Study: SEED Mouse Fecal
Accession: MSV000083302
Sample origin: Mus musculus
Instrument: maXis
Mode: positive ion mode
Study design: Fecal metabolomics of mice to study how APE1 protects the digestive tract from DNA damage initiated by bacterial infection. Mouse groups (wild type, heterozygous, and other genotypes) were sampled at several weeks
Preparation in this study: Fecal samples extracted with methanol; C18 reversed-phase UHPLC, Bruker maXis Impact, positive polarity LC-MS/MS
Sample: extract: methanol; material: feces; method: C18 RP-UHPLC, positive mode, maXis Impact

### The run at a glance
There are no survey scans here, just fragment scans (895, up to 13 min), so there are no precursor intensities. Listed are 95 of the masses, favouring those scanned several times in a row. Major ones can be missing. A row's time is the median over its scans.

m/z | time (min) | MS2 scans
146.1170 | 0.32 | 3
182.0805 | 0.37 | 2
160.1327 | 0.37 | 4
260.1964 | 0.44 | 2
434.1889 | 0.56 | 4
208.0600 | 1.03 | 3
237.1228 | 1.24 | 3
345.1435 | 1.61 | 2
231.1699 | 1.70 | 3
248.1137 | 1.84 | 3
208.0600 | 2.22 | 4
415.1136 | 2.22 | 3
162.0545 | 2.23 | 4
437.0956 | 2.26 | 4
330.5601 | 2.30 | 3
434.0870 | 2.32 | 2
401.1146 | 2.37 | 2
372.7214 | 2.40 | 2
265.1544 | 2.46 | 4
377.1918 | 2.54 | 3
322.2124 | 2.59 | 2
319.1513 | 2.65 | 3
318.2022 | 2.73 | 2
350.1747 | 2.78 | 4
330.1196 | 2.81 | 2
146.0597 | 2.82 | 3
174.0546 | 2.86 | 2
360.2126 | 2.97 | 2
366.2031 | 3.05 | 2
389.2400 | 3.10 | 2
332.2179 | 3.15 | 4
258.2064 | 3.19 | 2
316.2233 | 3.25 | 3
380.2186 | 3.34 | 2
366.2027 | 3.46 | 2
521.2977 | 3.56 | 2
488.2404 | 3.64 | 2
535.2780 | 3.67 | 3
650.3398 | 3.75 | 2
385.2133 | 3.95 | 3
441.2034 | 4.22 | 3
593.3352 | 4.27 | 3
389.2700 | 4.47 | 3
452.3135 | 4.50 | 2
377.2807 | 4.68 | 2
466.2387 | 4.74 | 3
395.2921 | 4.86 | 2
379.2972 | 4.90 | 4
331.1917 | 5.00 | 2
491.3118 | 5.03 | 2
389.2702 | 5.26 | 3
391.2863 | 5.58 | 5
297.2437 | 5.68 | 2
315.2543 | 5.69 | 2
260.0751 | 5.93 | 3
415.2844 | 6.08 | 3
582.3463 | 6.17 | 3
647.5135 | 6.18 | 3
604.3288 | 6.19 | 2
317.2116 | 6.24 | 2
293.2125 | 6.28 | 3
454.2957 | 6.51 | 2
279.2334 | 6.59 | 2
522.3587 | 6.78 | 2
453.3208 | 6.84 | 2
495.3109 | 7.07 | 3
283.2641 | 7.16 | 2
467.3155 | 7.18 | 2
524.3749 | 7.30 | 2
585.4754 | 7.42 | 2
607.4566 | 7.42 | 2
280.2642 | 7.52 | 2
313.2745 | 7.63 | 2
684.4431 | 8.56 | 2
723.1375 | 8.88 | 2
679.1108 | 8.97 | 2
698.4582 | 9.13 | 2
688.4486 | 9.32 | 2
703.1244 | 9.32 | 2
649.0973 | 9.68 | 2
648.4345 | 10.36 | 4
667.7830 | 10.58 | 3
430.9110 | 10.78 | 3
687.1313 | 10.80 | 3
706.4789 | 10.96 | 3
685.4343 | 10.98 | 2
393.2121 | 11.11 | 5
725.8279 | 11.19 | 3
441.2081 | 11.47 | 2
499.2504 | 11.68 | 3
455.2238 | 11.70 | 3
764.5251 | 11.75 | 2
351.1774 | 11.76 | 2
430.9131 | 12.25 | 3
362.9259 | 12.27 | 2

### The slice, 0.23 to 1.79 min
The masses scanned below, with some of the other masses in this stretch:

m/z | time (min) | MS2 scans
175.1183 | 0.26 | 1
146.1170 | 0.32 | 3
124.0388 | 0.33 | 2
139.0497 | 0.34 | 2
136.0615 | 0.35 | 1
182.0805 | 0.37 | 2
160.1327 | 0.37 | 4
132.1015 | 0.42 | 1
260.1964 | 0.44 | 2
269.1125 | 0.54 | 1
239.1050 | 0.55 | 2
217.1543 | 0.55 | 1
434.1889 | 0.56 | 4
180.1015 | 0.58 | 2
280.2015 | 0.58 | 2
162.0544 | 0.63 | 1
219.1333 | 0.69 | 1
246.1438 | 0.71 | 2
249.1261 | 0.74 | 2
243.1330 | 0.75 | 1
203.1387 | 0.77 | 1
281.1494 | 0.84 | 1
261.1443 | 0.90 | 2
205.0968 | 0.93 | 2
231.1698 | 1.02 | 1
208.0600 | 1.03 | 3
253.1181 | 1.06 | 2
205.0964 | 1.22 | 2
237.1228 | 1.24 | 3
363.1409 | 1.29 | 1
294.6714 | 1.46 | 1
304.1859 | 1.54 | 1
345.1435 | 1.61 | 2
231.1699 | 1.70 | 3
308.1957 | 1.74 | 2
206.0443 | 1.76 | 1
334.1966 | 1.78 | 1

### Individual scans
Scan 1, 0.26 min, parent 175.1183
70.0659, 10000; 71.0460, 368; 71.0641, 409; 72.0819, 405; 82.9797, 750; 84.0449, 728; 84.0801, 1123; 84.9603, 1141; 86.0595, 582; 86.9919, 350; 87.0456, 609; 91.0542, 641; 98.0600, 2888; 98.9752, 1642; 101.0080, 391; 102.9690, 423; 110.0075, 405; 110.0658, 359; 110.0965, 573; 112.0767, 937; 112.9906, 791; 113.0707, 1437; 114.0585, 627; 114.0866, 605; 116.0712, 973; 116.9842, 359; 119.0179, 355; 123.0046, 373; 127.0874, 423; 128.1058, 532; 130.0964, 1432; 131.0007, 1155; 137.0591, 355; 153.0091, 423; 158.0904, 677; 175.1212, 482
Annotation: Tentatively Arginine, NC(N)=NCCCC(N)C(=O)O (C6H14N4O2, [M+H]+).
Peaks: 70.0659 = C4H8N+ | 72.0819 = C4H10N+ | 84.0449 = C4H6NO+ loss of C2H9N3O | 84.0801 = C5H10N+ loss of CH5N3O2 | 86.0595 = C4H8NO+ loss of C2H7N3O | 87.0456 = C4H7O2+ loss of C2H8N4 | 98.0600 = C5H8NO+ loss of CH7N3O | 113.0707 = C5H9N2O+ loss of CH6N2O | 116.0712 = C5H10NO2+ loss of CH5N3 | 130.0964 = C5H12N3O+ loss of CH3NO | 175.1212 = C6H15N4O2+ precursor
Structure candidates for C6H14N4O2 [M+H]+, most likely first: 0.52 Arginine, NC(N)=NCCCC(N)C(=O)O | 0.03 2-amino-5-(carbamoylamino)pentanamide, NC(=O)NCCCC(N)C(N)=O | 0.45 not listed

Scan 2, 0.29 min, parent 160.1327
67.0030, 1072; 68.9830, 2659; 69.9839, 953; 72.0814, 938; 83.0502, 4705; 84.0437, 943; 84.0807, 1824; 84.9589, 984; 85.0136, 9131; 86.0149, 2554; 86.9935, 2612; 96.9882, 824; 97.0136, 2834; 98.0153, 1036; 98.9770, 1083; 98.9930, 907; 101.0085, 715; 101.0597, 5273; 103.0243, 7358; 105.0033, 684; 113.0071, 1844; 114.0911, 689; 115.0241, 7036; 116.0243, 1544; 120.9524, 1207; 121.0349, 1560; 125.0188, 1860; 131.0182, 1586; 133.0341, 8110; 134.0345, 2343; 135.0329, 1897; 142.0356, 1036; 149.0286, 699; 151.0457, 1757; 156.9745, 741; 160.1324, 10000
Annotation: Best ion formula, uncertain: C8H18NO2+. Some main peaks are unassigned, so the spectrum may be mixed.

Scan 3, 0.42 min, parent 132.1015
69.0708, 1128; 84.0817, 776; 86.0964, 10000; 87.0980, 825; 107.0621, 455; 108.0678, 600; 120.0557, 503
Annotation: Likely formula C6H13NO2 ([M+H]+, ion C6H14NO2+). Likely class: Carboxylic acids and derivatives.
Peaks: 69.0708 = C5H9+ loss of CH5NO2 | 84.0817 = C5H10N+ loss of CH4O2 | 86.0964 = C5H12N+ loss of CH2O2
Structure candidates for C6H13NO2 [M+H]+, most likely first: 0.18 Isoleucine, CCC(C)C(N)C(=O)O | 0.08 Leucine, CC(C)CC(N)C(=O)O | 0.05 Norleucine, CCCCC(N)C(=O)O | 0.69 not listed

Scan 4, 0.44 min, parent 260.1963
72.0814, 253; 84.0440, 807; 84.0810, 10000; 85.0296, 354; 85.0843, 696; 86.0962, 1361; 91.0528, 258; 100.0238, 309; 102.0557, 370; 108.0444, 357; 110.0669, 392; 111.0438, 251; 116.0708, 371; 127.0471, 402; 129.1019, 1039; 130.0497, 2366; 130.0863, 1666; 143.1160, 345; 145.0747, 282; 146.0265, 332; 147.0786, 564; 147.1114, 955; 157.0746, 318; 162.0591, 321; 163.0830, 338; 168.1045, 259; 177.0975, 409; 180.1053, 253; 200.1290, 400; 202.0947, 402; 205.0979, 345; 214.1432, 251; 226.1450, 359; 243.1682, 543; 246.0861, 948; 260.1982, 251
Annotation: Likely H-Lys-Leu-OH, CC(C)CC(NC(=O)C(N)CCCCN)C(=O)O or a close isomer (C12H25N3O3, [M+H]+). Likely class: Carboxylic acids and derivatives.
Peaks: 84.0440 = C4H6NO+ | 84.0810 = C5H10N+ | 86.0962 = C5H12N+ | 129.1019 = C6H13N2O+ | 130.0497 = C5H8NO3+ | 130.0863 = C6H12NO2+ | 147.0786 = C5H11N2O3+ | 147.1114 = C6H15N2O2+ | 200.1290 = C10H18NO3+ loss of C2H8N2 | 243.1682 = C12H23N2O3+ loss of NH3 | 260.1982 = C12H26N3O3+ precursor

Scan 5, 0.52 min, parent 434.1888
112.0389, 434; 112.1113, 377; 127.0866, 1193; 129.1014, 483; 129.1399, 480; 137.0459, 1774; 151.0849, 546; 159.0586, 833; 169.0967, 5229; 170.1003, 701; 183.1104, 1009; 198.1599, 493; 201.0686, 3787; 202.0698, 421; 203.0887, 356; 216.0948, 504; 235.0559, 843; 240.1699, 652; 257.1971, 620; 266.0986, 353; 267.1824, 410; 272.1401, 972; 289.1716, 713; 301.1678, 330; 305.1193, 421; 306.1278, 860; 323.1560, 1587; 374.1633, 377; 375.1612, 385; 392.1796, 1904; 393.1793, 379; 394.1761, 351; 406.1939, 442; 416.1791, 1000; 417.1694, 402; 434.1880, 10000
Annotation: Likely formula C17H31N5O4S2 ([M+H]+, ion C17H32N5O4S2+). A better scan would help confirm this.
Peaks: 112.0389 = C5H6NO2+ | 112.1113 = C7H14N+ | 127.0866 = C6H11N2O+ | 129.1014 = C6H13N2O+ | 129.1399 = C7H17N2+ | 159.0586 = C6H11N2OS+ | 169.0967 = C8H13N2O2+ | 183.1104 = C4H15N4O4+ | 198.1599 = C10H20N3O+ | 203.0887 = C13H15S+ | 257.1971 = C12H25N4O2+ | 289.1716 = C12H25N4O2S+ | 392.1796 = C15H30N5O3S2+ loss of C2H2O | 406.1939 = C16H32N5O3S2+ loss of CO | 416.1791 = C17H30N5O3S2+ loss of H2O | 434.1880 = C17H32N5O4S2+ precursor

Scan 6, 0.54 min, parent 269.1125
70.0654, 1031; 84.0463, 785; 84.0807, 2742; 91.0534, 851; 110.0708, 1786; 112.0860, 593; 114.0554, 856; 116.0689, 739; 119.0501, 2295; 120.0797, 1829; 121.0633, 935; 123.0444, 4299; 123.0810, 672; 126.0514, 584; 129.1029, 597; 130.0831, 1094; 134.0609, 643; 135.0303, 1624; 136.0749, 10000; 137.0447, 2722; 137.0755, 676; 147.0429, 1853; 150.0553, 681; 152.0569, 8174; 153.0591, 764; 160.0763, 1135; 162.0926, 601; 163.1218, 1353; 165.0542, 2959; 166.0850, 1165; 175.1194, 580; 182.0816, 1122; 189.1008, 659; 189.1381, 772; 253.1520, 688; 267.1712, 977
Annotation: Tentatively Ser-Tyr, NC(CO)C(=O)NC(Cc1ccc(O)cc1)C(=O)O or a related isomer (C12H16N2O5, [M+H]+).
Peaks: 70.0654 = C4H8N+ | 84.0463 = C4H6NO+ | 84.0807 = C5H10N+ | 91.0534 = C7H7+ | 114.0554 = C5H8NO2+ | 116.0689 = C5H10NO2+ | 119.0501 = C8H7O+ | 120.0797 = C8H10N+ | 121.0633 = C8H9O+ | 123.0444 = C7H7O2+ | 123.0810 = C8H11O+ | 129.1029 = C6H13N2O+ | 134.0609 = C8H8NO+ | 135.0303 = C4H7O5+ | 136.0749 = C8H10NO+ | 137.0447 = C4H9O5+ | 147.0429 = C9H7O2+ | 150.0553 = C8H8NO2+ | 152.0569 = C4H10NO5+ | 160.0763 = C10H10NO+ | 162.0926 = C10H12NO+ | 163.1218 = C10H15N2+ | 165.0542 = C9H9O3+ | 166.0850 = C9H12NO2+ | 182.0816 = C9H12NO3+ loss of C3H5NO2 | 189.1008 = C11H13N2O+ loss of CH4O4

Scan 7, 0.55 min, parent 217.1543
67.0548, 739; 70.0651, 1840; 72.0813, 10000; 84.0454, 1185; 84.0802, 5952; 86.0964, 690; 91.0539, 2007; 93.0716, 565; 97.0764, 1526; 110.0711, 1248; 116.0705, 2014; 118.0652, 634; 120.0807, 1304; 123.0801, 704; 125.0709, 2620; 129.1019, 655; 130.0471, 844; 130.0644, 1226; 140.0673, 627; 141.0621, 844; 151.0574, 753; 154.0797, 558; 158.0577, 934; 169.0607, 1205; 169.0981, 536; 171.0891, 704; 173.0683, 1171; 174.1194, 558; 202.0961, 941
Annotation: Likely formula C10H20N2O3 ([M+H]+, ion C10H21N2O3+).
Peaks: 67.0548 = C5H7+ | 70.0651 = C4H8N+ | 72.0813 = C4H10N+ | 84.0454 = C4H6NO+ | 84.0802 = C5H10N+ | 86.0964 = C5H12N+ | 91.0539 = C7H7+ | 93.0716 = C7H9+ | 97.0764 = C5H9N2+ | 116.0705 = C5H10NO2+ | 118.0652 = C8H8N+ | 120.0807 = C8H10N+ | 123.0801 = C8H11O+ | 129.1019 = C6H13N2O+ loss of C4H8O2 | 169.0981 = C8H13N2O2+
Structure candidates for C10H20N2O3 [M+H]+, most likely first: 0.04 2-(2-aminopentanoylamino)-3-methylbutanoic acid, CCCC(N)C(=O)NC(C(=O)O)C(C)C | 0.04 2-[[(2S)-2-amino-3-methylbutanoyl]amino]pentanoic acid, CCCC(NC(=O)C(N)C(C)C)C(=O)O | 0.04 Valylvaline, CC(C)C(N)C(=O)NC(C(=O)O)C(C)C | 0.88 not listed

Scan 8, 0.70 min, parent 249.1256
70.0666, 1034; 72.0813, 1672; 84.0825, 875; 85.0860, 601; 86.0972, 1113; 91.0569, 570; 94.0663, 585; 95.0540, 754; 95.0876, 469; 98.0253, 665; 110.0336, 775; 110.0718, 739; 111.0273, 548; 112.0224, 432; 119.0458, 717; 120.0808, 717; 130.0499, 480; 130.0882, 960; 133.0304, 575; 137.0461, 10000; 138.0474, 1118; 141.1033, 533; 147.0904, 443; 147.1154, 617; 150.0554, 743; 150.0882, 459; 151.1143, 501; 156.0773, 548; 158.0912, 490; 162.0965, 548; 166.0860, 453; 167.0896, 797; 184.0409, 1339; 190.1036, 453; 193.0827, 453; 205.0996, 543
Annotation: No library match. Tentative formulas, best first: C13H17N2O3+ 0.19. By mass alone: 130.0882 C6H12NO2+, 98.0253 C4H4NO2+, 94.0663 C6H8N+, 86.0972 C5H12N+, 84.0825 C5H10N+, 72.0813 C4H10N+, 70.0666 C4H8N+.

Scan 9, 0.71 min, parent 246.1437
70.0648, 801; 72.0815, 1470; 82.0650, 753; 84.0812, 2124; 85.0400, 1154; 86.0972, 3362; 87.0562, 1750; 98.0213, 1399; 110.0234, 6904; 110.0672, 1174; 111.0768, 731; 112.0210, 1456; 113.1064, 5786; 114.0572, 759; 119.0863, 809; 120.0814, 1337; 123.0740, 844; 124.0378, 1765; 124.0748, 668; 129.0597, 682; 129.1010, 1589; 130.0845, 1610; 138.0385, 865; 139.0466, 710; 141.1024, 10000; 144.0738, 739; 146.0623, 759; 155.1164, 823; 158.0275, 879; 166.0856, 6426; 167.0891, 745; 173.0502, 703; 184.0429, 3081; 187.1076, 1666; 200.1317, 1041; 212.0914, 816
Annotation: Tentatively Asn-Leu, CC(C)CC(NC(=O)C(N)CC(N)=O)C(=O)O or a related isomer (C10H19N3O4, [M+H]+). Likely class: Carboxylic acids and derivatives.
Peaks: 70.0648 = C4H8N+ | 72.0815 = C4H10N+ | 82.0650 = C5H8N+ | 84.0812 = C5H10N+ | 85.0400 = C3H5N2O+ | 86.0972 = C5H12N+ | 87.0562 = C3H7N2O+ | 110.0234 = C5H4NO2+ | 113.1064 = C6H13N2+ | 119.0863 = C9H11+ | 120.0814 = C8H10N+ | 124.0378 = C6H6NO2+ | 124.0748 = C7H10NO+ | 129.1010 = C6H13N2O+ | 141.1024 = C7H13N2O+ | 155.1164 = C8H15N2O+ loss of C2H5NO3 | 166.0856 = C9H12NO2+ | 187.1076 = C8H15N2O3+ loss of C2H5NO

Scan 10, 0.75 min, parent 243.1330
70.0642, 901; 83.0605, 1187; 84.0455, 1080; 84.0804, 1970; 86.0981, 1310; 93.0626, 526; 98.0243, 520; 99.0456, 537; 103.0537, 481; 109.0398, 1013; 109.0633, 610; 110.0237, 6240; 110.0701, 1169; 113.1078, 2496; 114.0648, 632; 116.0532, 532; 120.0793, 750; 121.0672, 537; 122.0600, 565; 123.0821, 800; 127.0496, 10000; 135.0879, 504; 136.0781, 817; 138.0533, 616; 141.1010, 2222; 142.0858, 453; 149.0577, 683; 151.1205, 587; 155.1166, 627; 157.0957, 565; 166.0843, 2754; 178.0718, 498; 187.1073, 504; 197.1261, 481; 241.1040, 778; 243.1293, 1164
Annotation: Best ion formula, uncertain: C11H19N2O4+.
Peaks: 70.0642 = C4H8N+ | 83.0605 = C4H7N2+ | 84.0455 = C4H6NO+ | 84.0804 = C5H10N+ | 86.0981 = C5H12N+ | 98.0243 = C4H4NO2+ | 99.0456 = C5H7O2+ | 103.0537 = C8H7+ | 109.0398 = C5H5N2O+ | 109.0633 = C7H9O+ | 110.0237 = C5H4NO2+ | 113.1078 = C6H13N2+ | 120.0793 = C8H10N+ | 122.0600 = C7H8NO+ | 123.0821 = C8H11O+ | 127.0496 = C5H7N2O2+ | 138.0533 = C7H8NO2+ | 141.1010 = C7H13N2O+ | 142.0858 = C7H12NO2+ | 149.0577 = C4H9N2O4+ loss of C7H10 | 155.1166 = C8H15N2O+ loss of C3H4O3 | 157.0957 = C7H13N2O2+ loss of C4H6O2 | 187.1073 = C8H15N2O3+ loss of C3H4O

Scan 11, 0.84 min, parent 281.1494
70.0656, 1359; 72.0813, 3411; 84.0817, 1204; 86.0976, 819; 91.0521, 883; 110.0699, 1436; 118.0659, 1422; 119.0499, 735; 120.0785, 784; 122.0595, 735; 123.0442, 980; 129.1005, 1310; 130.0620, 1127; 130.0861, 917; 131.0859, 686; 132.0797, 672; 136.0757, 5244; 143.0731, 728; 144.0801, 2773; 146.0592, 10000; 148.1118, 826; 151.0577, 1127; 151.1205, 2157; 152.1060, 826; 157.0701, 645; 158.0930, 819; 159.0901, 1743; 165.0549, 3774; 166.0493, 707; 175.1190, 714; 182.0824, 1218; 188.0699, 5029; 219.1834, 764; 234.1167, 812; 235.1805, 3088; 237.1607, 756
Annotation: Best ion formula, uncertain: C14H21N2O4+.
Peaks: 70.0656 = C4H8N+ | 72.0813 = C4H10N+ | 84.0817 = C5H10N+ | 86.0976 = C5H12N+ | 91.0521 = C2H7N2O2+ | 118.0659 = C8H8N+ | 119.0499 = C8H7O+ | 122.0595 = C7H8NO+ | 123.0442 = C7H7O2+ | 130.0861 = C6H12NO2+ | 131.0859 = C10H11+ | 132.0797 = C9H10N+ | 136.0757 = C8H10NO+ | 144.0801 = C10H10N+ | 146.0592 = C9H8NO+ | 148.1118 = C10H14N+ | 152.1060 = C9H14NO+ | 159.0901 = C10H11N2+ | 165.0549 = C9H9O3+ | 166.0493 = C8H8NO3+ | 182.0824 = C9H12NO3+ loss of C5H9NO | 188.0699 = C11H10NO2+ | 237.1607 = C13H21N2O2+ loss of CO2

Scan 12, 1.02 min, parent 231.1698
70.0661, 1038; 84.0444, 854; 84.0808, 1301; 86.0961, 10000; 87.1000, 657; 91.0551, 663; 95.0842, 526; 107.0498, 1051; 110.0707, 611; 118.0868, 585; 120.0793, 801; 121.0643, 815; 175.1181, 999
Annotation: Likely formula C11H22N2O3 ([M+H]+, ion C11H23N2O3+).
Peaks: 70.0661 = C4H8N+ | 84.0444 = C4H6NO+ | 84.0808 = C5H10N+ | 86.0961 = C5H12N+ | 91.0551 = C7H7+ | 95.0842 = C7H11+ | 107.0498 = C7H7O+ | 118.0868 = C5H12NO2+ | 120.0793 = C8H10N+ | 121.0643 = C8H9O+
Structure candidates for C11H22N2O3 [M+H]+, most likely first: 0.06 CCCCNCC(=O)NC(C(=O)O)C(C)C | 0.04 Leucylvaline, CC(C)CC(N)C(=O)NC(C(=O)O)C(C)C | 0.90 not listed

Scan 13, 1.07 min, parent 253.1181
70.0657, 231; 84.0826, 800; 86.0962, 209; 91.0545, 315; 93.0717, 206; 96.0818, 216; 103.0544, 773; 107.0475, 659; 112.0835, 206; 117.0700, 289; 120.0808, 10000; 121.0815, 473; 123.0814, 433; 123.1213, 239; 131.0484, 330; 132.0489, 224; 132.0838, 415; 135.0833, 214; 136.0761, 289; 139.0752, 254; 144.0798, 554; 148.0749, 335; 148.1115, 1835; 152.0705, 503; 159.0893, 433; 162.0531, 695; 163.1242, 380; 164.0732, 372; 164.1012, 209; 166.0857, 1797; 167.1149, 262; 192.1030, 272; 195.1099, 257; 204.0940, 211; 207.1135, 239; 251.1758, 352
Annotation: Tentatively Ser-phe, NC(CO)C(=O)NC(Cc1ccccc1)C(=O)O or a related isomer (C12H16N2O4, [M+H]+). Likely class: Carboxylic acids and derivatives.
Peaks: 84.0826 = C5H10N+ | 103.0544 = C8H7+ | 107.0475 = C7H7O+ | 120.0808 = C8H10N+ | 123.0814 = C8H11O+ | 144.0798 = C10H10N+ | 148.1115 = C10H14N+ | 152.0705 = C8H10NO2+ | 166.0857 = C9H12NO2+ loss of C3H5NO2
Structure candidates for C12H16N2O4 [M+H]+, most likely first: 0.38 Ser-phe, NC(CO)C(=O)NC(Cc1ccccc1)C(=O)O | 0.03 H-Phe-Ser-OH, NC(Cc1ccccc1)C(=O)NC(CO)C(=O)O | 0.59 not listed

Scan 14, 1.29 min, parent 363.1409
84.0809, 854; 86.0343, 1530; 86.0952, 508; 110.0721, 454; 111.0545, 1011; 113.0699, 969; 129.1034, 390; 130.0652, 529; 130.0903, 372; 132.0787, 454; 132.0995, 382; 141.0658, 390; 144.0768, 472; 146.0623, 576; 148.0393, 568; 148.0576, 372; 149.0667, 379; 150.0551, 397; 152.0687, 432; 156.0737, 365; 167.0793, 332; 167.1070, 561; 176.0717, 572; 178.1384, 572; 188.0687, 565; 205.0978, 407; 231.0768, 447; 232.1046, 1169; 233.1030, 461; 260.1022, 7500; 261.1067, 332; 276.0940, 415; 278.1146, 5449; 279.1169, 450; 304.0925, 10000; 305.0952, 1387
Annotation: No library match. Tentative formulas, best first: C14H23N2O9+ 0.31. By mass alone: 86.0952 C5H12N+, 84.0809 C5H10N+.

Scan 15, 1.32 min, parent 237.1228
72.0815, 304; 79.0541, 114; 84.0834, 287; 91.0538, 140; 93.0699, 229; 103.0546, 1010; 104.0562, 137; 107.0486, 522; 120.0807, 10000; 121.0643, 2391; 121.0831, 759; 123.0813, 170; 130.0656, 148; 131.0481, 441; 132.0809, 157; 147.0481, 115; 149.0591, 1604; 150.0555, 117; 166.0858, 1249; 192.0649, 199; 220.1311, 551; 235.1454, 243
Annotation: Likely formula C12H16N2O3 ([M+H]+, ion C12H17N2O3+). Likely class: Carboxylic acids and derivatives. A better scan would help confirm this.
Peaks: 103.0546 = C8H7+ | 107.0486 = C7H7O+ | 120.0807 = C8H10N+ | 121.0643 = C8H9O+ | 131.0481 = C9H7O+ | 149.0591 = C9H9O2+ loss of C3H8N2O | 166.0858 = C9H12NO2+ loss of C3H5NO
Structure candidates for C12H16N2O3 [M+H]+, most likely first: 0.25 Ala-phe, CC(N)C(=O)NC(Cc1ccccc1)C(=O)O | 0.05 beta-Ala-Phe, NCCC(=O)NC(Cc1ccccc1)C(=O)O | 0.70 not listed

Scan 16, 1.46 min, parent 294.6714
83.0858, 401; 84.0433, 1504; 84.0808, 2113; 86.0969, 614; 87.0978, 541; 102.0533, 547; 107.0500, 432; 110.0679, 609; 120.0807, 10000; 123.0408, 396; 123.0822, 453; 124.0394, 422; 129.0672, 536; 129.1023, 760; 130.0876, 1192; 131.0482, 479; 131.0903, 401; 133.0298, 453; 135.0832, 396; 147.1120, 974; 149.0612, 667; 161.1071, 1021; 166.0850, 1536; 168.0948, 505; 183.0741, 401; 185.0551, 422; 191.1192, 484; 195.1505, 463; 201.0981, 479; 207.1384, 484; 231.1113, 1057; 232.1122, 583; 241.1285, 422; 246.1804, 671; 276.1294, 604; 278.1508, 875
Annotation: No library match. No formula scored well. By mass alone: 86.0969 C5H12N+, 84.0808 C5H10N+. Commonly read as 84.0808 (lysine or pipecolate immonium), though other structures fit.

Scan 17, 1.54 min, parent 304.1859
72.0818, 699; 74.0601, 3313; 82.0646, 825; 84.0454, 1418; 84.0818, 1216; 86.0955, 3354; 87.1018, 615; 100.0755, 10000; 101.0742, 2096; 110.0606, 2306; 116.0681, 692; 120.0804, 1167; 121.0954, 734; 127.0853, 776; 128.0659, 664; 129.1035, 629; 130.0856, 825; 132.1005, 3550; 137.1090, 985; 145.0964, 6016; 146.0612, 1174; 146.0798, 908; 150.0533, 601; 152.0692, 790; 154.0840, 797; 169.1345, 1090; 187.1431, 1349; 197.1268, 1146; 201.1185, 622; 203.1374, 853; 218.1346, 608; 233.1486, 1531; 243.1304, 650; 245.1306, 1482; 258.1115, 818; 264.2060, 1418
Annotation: Likely formula C13H25N3O5 ([M+H]+, ion C13H26N3O5+). A better scan would help confirm this.
Peaks: 72.0818 = C4H10N+ | 74.0601 = C3H8NO+ | 82.0646 = C5H8N+ | 84.0454 = C4H6NO+ | 84.0818 = C5H10N+ | 86.0955 = C5H12N+ | 100.0755 = C5H10NO+ | 110.0606 = C6H8NO+ | 120.0804 = C8H10N+ | 127.0853 = C6H11N2O+ | 129.1035 = C6H13N2O+ | 130.0856 = C6H12NO2+ | 132.1005 = C6H14NO2+ | 137.1090 = C8H13N2+ | 145.0964 = C6H13N2O2+ | 146.0612 = C9H8NO+ | 146.0798 = C6H12NO3+ | 152.0692 = C8H10NO2+ | 154.0840 = C3H12N3O4+ | 169.1345 = C9H17N2O+ | 187.1431 = C9H19N2O2+ | 197.1268 = C10H17N2O2+ | 203.1374 = C9H19N2O3+ | 233.1486 = C10H21N2O4+ loss of C3H5NO
Structure candidates for C13H25N3O5 [M+H]+, most likely first: 0.08 Thr-Ala-Leu, CC(C)CC(NC(=O)C(C)NC(=O)C(N)C(C)O)C(=O)O | 0.08 Thr-Ala-Ile, CCC(C)C(NC(=O)C(C)NC(=O)C(N)C(C)O)C(=O)O | 0.84 not listed

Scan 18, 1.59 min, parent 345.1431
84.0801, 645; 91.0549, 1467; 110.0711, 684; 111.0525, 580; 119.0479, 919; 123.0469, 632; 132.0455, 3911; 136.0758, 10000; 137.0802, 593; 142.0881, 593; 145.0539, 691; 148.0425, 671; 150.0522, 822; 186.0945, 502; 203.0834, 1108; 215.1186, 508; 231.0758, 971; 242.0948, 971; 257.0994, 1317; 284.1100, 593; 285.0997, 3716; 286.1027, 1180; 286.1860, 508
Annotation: Tentatively Tyr-Tyr, NC(Cc1ccc(O)cc1)C(=O)NC(Cc1ccc(O)cc1)C(=O)O or a related isomer (C18H20N2O5, [M+H]+).
Peaks: 84.0801 = C5H10N+ | 91.0549 = C7H7+ | 119.0479 = C8H7O+ | 132.0455 = C8H6NO+ | 136.0758 = C8H10NO+ | 142.0881 = C7H12NO2+ | 203.0834 = C11H11N2O2+ | 215.1186 = C13H15N2O+ | 231.0758 = C12H11N2O3+

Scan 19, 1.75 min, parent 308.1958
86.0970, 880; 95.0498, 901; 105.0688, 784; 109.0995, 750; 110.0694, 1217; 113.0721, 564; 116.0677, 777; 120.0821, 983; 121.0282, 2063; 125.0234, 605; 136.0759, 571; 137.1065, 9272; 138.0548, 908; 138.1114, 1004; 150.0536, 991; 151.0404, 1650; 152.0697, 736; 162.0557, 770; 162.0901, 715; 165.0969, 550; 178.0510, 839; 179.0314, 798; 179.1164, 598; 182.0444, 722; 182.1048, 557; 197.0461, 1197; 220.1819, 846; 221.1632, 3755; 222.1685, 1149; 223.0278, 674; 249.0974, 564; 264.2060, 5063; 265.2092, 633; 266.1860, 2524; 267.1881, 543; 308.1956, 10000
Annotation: Likely formula C16H25N3O3 ([M+H]+, ion C16H26N3O3+). A better scan would help confirm this.
Peaks: 86.0970 = C5H12N+ | 95.0498 = C6H7O+ | 105.0688 = C8H9+ | 109.0995 = C8H13+ | 113.0721 = C5H9N2O+ | 120.0821 = C8H10N+ | 121.0282 = C7H5O2+ | 125.0234 = C6H5O3+ | 136.0759 = C8H10NO+ | 137.1065 = C8H13N2+ | 138.0548 = C7H8NO2+ | 150.0536 = C8H8NO2+ | 151.0404 = C8H7O3+ | 152.0697 = C8H10NO2+ | 162.0557 = C9H8NO2+ | 162.0901 = C10H12NO+ | 178.0510 = C9H8NO3+ | 179.1164 = C10H15N2O+ | 220.1819 = C13H22N3+ loss of C3H4O3 | 221.1632 = C13H21N2O+ loss of C3H5NO2 | 264.2060 = C15H26N3O+ loss of CO2 | 266.1860 = C14H24N3O2+ loss of C2H2O | 308.1956 = C16H26N3O3+ precursor

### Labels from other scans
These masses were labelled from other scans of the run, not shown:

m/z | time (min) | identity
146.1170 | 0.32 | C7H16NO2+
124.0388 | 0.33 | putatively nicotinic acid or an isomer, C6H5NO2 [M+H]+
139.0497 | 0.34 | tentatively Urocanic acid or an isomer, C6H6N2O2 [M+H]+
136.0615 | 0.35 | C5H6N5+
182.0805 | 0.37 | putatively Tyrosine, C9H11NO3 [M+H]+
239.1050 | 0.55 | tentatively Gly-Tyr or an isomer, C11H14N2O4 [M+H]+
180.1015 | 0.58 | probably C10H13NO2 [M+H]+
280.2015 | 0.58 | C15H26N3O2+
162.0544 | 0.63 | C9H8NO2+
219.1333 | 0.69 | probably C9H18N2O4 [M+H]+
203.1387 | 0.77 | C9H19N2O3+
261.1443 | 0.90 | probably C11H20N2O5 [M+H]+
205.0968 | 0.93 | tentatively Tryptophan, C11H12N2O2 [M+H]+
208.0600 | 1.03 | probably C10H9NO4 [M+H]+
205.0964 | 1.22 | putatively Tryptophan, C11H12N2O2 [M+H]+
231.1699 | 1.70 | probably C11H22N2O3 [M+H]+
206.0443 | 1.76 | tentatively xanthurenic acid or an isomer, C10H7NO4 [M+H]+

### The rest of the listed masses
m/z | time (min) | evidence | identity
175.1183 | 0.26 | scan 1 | tentatively Arginine, C6H14N4O2 [M+H]+
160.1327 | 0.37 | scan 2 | tentatively C8H18NO2+ (the spectrum may be mixed)
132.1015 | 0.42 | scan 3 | probably C6H13NO2 [M+H]+
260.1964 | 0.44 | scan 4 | likely H-Lys-Leu-OH or an isomer, C12H25N3O3 [M+H]+
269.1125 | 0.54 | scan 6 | tentatively Ser-Tyr or an isomer, C12H16N2O5 [M+H]+
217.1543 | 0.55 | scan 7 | probably C10H20N2O3 [M+H]+
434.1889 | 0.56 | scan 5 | probably C17H31N5O4S2 [M+H]+
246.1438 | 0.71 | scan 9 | tentatively Asn-Leu or an isomer, C10H19N3O4 [M+H]+
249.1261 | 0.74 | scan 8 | unknown
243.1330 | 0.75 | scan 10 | tentatively C11H19N2O4+
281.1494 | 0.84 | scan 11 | tentatively C14H21N2O4+
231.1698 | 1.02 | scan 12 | probably C11H22N2O3 [M+H]+
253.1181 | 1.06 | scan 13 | tentatively Ser-phe or an isomer, C12H16N2O4 [M+H]+
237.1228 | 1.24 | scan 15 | probably C12H16N2O3 [M+H]+
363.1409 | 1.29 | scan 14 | unknown
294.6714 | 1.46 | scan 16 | unknown
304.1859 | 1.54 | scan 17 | probably C13H25N3O5 [M+H]+
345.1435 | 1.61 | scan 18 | tentatively Tyr-Tyr or an isomer, C18H20N2O5 [M+H]+
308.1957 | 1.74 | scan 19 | probably C16H25N3O3 [M+H]+
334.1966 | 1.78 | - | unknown